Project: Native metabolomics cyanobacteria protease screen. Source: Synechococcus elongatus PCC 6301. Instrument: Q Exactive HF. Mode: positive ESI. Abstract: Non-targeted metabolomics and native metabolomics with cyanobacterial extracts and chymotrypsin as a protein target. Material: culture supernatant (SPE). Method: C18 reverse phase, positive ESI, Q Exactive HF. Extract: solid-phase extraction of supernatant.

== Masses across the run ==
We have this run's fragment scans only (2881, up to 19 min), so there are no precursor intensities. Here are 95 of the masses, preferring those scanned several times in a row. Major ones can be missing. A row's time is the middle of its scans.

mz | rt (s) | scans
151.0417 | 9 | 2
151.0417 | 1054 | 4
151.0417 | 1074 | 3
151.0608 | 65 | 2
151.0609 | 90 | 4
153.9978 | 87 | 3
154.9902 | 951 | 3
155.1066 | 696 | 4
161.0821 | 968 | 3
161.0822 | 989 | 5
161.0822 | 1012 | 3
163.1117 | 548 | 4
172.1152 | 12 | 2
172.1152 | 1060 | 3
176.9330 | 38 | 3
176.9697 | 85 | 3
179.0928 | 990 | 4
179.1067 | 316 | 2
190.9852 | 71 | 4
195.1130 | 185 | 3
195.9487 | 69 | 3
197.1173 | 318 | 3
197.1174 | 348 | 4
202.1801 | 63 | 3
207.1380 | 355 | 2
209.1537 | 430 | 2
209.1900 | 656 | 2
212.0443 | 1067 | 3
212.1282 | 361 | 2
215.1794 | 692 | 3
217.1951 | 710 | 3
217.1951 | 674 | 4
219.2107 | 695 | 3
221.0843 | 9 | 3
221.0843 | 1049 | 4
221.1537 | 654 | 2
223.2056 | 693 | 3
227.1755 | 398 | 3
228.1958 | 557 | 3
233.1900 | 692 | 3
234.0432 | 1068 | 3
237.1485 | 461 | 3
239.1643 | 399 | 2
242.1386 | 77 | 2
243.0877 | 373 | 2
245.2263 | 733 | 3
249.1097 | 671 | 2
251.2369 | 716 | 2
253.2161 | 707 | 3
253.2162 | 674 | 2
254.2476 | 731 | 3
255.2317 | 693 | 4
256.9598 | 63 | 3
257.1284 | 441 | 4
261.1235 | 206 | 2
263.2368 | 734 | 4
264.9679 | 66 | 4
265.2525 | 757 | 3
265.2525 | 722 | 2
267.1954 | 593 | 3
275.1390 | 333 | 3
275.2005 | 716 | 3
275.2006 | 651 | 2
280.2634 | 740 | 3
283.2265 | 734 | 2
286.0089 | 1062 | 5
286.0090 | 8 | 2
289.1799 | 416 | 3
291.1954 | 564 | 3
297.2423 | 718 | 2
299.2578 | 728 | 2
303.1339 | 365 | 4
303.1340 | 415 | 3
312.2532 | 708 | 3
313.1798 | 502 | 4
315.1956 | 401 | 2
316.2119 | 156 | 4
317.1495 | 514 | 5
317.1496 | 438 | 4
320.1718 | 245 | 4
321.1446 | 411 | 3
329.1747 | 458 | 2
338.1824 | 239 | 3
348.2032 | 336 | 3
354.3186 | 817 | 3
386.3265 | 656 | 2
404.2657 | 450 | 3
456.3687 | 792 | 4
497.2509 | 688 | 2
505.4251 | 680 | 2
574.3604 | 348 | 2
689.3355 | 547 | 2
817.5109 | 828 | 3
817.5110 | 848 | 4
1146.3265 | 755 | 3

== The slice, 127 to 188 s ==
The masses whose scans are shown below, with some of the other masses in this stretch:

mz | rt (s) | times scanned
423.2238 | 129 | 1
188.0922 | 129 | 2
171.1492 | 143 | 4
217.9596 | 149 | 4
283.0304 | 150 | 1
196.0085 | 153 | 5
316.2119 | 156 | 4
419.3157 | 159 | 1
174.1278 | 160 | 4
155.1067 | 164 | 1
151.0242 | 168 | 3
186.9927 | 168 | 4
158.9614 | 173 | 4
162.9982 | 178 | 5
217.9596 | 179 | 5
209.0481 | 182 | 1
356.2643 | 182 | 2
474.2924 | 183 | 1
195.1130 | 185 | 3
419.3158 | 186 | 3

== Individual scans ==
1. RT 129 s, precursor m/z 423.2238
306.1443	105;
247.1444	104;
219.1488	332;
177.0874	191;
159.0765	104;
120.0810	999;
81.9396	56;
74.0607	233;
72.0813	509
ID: C20H31N4O6+; most likely C20H30N4O6 as [M+H]+. No structure assigned. Confidence 0.99. Class: Polypeptides.
Peak assignments: 72.0813 = C4H10N+ | 74.0607 = C3H8NO+ | 120.0810 = C8H10N+ | 159.0765 = C6H11N2O3+ | 177.0874 = C6H13N2O4+ | 219.1488 = C13H19N2O+ | 247.1444 = C14H19N2O2+ (C6H12N2O4 lost)
Ranked candidates for C20H30N4O6 [M+H]+: CC(C)C(N)C(=O)NC(Cc1ccccc1)C(=O)NC(C(=O)NCC(=O)O)C(C)O (in silico): 0.07 | CC(C)C(NC(=O)C(N)Cc1ccccc1)C(=O)NC(C(=O)NCC(=O)O)C(C)O (in silico): 0.06 | not listed: 0.87

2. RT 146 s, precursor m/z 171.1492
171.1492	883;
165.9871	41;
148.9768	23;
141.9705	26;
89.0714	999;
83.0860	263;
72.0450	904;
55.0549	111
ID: C9H19N2O+; most likely C9H18N2O as [M+H]+. No structure assigned. Confidence 0.90.
Peak assignments: 55.0549 = C4H7+ (C5H12N2O lost) | 72.0450 = C3H6NO+ (C6H13N lost) | 83.0860 = C6H11+ (C3H8N2O lost) | 89.0714 = C3H9N2O+ (C6H10 lost) | 171.1492 = precursor
Ranked candidates for C9H18N2O [M+H]+: 3-Cyclohexyl-1,1-dimethylurea, CN(C)C(=O)NC1CCCCC1: 0.28 | not listed: 0.72

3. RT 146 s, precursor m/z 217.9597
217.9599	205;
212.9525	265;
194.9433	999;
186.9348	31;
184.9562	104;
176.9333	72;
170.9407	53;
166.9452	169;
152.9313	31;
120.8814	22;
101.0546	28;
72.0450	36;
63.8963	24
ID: Likely inorganic or metal-containing ion. Confidence 0.80.

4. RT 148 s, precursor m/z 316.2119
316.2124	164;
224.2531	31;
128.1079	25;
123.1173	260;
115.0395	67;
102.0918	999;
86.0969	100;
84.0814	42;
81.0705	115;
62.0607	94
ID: C16H30NO5+; most likely C16H29NO5 as [M+H]+. No structure assigned. Confidence 0.89. Class: Fatty Acyls.
Peak assignments: 62.0607 = C2H8NO+ | 81.0705 = C6H9+ | 84.0814 = C5H10N+ | 86.0969 = C5H12N+ | 102.0918 = C5H12NO+ | 115.0395 = C5H7O3+ | 123.1173 = C9H15+ (C7H15NO5 lost) | 316.2124 = precursor
Ranked candidates for C16H29NO5 [M+H]+: COC(=O)CCC(=O)OCCN1C(C)(C)CC(O)CC1(C)C: 0.11 | CC1(C)CC(OC(=O)CCCC(=O)O)CC(C)(C)N1CCO (in silico): 0.03 | COC(=O)CCC(=O)OC1CC(C)(C)N(CCO)C(C)(C)C1 (in silico): 0.03 | not listed: 0.83

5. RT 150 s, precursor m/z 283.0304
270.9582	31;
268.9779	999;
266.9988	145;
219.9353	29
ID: Likely inorganic or metal-containing ion. Confidence 0.80.

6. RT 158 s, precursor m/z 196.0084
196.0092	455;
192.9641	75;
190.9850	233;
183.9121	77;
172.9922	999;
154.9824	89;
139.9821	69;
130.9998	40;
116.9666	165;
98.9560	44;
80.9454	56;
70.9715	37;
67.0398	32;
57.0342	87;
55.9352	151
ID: Likely inorganic or metal-containing ion. Confidence 0.80.

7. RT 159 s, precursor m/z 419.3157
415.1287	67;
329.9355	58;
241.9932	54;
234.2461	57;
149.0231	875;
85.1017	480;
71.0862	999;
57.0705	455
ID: By mass alone: 85.1017 C6H13+, 57.0705 C4H9+.

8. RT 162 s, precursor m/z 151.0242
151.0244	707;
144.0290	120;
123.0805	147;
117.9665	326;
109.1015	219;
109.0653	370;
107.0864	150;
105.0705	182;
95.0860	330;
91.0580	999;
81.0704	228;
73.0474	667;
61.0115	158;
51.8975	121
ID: Not annotated.

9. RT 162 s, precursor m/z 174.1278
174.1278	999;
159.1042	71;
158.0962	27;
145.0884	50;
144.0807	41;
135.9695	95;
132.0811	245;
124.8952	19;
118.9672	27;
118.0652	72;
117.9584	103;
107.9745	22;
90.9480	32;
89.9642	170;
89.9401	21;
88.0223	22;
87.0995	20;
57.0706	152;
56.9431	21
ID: [M+H]+ of C12H15N; best candidate, uncertain: 2,2,4-Trimethyl-1,2-dihydroquinoline, CC1=CC(C)(C)Nc2ccccc21. Confidence 0.65.
Peak assignments: 57.0706 = C4H9+ (C8H7N lost) | 118.0652 = C8H8N+ (C4H8 lost) | 132.0811 = C9H10N+ (C3H6 lost) | 144.0807 = C10H10N+ (C2H6 lost) | 145.0884 = C10H11N+• | 158.0962 = C11H12N+ (CH4 lost) | 159.1042 = C11H13N+• | 174.1278 = precursor
Ranked candidates for C12H15N [M+H]+: 2,2,4-Trimethyl-1,2-dihydroquinoline, CC1=CC(C)(C)Nc2ccccc21: 0.65 | 3-tert-butyl-1H-indole, CC(C)(C)c1c[nH]c2ccccc12: 0.06 | 2-tert-butyl-3H-indole, CC(C)(C)C1=Nc2ccccc2C1: 0.04 | not listed: 0.25

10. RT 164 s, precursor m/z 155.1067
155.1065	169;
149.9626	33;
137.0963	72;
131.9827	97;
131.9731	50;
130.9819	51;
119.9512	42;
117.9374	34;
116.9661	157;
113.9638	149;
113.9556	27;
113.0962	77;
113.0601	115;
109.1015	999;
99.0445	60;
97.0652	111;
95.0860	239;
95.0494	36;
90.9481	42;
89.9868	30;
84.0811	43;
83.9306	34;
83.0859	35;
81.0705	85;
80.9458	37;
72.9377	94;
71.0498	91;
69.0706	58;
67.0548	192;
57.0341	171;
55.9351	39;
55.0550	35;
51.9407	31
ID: C9H15O2+; most likely C9H14O2 as [M+H]+. No structure assigned. Confidence 0.85.
Peak assignments: 57.0341 = C3H5O+ (C6H10O lost) | 67.0548 = C5H7+ (C4H8O2 lost) | 69.0706 = C5H9+ (C4H6O2 lost) | 71.0498 = C4H7O+ (C5H8O lost) | 81.0705 = C6H9+ (C3H6O2 lost) | 95.0860 = C7H11+ (C2H4O2 lost) | 97.0652 = C6H9O+ (C3H6O lost) | 99.0445 = C5H7O2+ (C4H8 lost) | 109.1015 = C8H13+ (CH2O2 lost) | 113.0601 = C6H9O2+ (C3H6 lost) | 113.0962 = C7H13O+ (C2H2O lost) | 137.0963 = C9H13O+ (H2O lost) | 155.1065 = precursor

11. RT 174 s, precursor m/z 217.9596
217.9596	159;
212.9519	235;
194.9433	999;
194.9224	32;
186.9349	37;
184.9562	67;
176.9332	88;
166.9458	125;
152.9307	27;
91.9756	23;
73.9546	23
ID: Likely inorganic or metal-containing ion. Confidence 0.80.

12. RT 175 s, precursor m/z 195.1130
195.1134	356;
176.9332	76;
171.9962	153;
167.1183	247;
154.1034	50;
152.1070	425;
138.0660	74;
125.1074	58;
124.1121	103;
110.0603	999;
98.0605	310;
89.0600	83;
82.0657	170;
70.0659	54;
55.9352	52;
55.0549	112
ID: Ion formula C10H15N2O2+; adduct and structure open. Confidence 0.99.
Peak assignments: 55.0549 = C4H7+ (C6H8N2O2 lost) | 70.0659 = C4H8N+ (C6H7NO2 lost) | 82.0657 = C5H8N+ (C5H7NO2 lost) | 98.0605 = C5H8NO+ (C5H7NO lost) | 110.0603 = C6H8NO+ (C4H7NO lost) | 124.1121 = C8H14N+ (C2HNO2 lost) | 125.1074 = C7H13N2+ (C3H2O2 lost) | 152.1070 = C9H14NO+ (HNCO lost) | 167.1183 = C9H15N2O+ (CO lost) | 195.1134 = precursor

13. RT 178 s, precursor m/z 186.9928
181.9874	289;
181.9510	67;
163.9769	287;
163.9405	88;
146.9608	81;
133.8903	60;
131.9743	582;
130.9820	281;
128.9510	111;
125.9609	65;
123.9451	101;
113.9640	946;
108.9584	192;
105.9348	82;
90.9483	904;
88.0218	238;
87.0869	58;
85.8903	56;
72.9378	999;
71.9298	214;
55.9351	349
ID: Likely inorganic or metal-containing ion. Confidence 0.80.

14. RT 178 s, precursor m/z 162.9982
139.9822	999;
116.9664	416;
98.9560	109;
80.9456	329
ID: Likely inorganic or metal-containing ion. Confidence 0.80.

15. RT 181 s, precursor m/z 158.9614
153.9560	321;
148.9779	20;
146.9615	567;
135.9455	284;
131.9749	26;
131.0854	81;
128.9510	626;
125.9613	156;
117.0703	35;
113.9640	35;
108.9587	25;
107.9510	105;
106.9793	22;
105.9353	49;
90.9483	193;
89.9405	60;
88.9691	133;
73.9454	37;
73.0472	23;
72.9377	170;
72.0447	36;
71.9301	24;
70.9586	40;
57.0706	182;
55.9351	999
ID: Likely salt cluster ion. Confidence 0.80.

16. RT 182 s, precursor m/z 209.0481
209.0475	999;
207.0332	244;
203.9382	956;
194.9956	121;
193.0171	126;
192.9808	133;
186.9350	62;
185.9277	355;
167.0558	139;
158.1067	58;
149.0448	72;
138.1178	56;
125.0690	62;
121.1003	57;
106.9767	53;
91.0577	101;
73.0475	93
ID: Likely inorganic or metal-containing ion. A better scan would help confirm this. Confidence 0.78.

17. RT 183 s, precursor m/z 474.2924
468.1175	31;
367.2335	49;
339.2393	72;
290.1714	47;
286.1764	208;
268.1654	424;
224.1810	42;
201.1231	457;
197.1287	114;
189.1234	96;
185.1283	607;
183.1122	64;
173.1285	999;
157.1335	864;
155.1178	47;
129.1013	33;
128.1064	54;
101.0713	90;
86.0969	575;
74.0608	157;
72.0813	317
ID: C21H40N5O7+; most likely C21H39N5O7 as [M+H]+. No structure assigned. Confidence 0.99. Class: Carboxylic acids and derivatives.
Peak assignments: 72.0813 = C4H10N+ | 74.0608 = C3H8NO+ | 86.0969 = C5H12N+ | 101.0713 = C4H9N2O+ | 128.1064 = C7H14NO+ | 155.1178 = C8H15N2O+ | 157.1335 = C8H17N2O+ | 173.1285 = C8H17N2O2+ | 185.1283 = C9H17N2O2+ | 189.1234 = C8H17N2O3+ | 197.1287 = C10H17N2O2+ | 201.1231 = C9H17N2O3+ | 268.1654 = C13H22N3O3+ | 286.1764 = C13H24N3O4+ (C8H16N2O3 lost) | 290.1714 = C12H24N3O5+ (C9H16N2O2 lost)
Ranked candidates for C21H39N5O7 [M+H]+: CC(C)CC(NC(=O)C(C)N)C(=O)NC(C(=O)NC(C(=O)NC(C)C(=O)O)C(C)C)C(C)O (in silico): 0.14 | not listed: 0.86

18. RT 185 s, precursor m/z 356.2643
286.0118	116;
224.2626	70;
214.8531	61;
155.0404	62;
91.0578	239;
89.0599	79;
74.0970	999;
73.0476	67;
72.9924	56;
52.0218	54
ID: By mass alone: 89.0599 C4H9O2+, 74.0970 C4H12N+, 72.9924 C2HO3+.

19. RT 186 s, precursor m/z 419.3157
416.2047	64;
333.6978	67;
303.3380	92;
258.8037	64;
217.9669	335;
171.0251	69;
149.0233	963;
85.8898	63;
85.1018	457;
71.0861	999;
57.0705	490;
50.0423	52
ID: By mass alone: 149.0233 C8H5O3+, 85.1018 C6H13+, 71.0861 C5H11+. Commonly read as 149.0233 (phthalate), though other structures fit.

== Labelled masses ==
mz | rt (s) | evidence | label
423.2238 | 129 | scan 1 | probably C20H30N4O6 [M+H]+
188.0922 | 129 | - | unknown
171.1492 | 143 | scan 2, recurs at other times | probably C9H18N2O [M+H]+ (perhaps background, or a peak's tail)
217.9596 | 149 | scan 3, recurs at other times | probably an inorganic or metal-containing ion (perhaps background, or a peak's tail)
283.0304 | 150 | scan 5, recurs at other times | probably an inorganic or metal-containing ion (perhaps background, or a peak's tail)
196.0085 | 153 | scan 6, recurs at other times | probably an inorganic or metal-containing ion (perhaps background, or a peak's tail)
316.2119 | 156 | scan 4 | probably C16H29NO5 [M+H]+
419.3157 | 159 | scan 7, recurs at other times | unknown (perhaps background, or a peak's tail)
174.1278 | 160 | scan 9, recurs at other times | tentatively 2,2,4-Trimethyl-1,2-dihydroquinoline, C12H15N [M+H]+, usually a lab contaminant (perhaps background, or a peak's tail)
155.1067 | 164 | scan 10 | probably C9H14O2 [M+H]+
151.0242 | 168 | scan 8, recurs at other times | unknown (perhaps background, or a peak's tail)
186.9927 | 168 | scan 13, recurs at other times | probably an inorganic or metal-containing ion (perhaps background, or a peak's tail)
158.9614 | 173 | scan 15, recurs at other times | probably a salt cluster ion (perhaps background, or a peak's tail)
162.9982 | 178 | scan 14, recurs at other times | probably an inorganic or metal-containing ion (perhaps background, or a peak's tail)
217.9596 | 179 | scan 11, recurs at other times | probably an inorganic or metal-containing ion (perhaps background, or a peak's tail)
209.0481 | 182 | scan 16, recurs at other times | probably an inorganic or metal-containing ion (perhaps background, or a peak's tail)
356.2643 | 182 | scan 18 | unknown
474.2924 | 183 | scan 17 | probably C21H39N5O7 [M+H]+
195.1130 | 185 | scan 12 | C10H15N2O2+
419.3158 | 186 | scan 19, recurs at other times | unknown (perhaps background, or a peak's tail)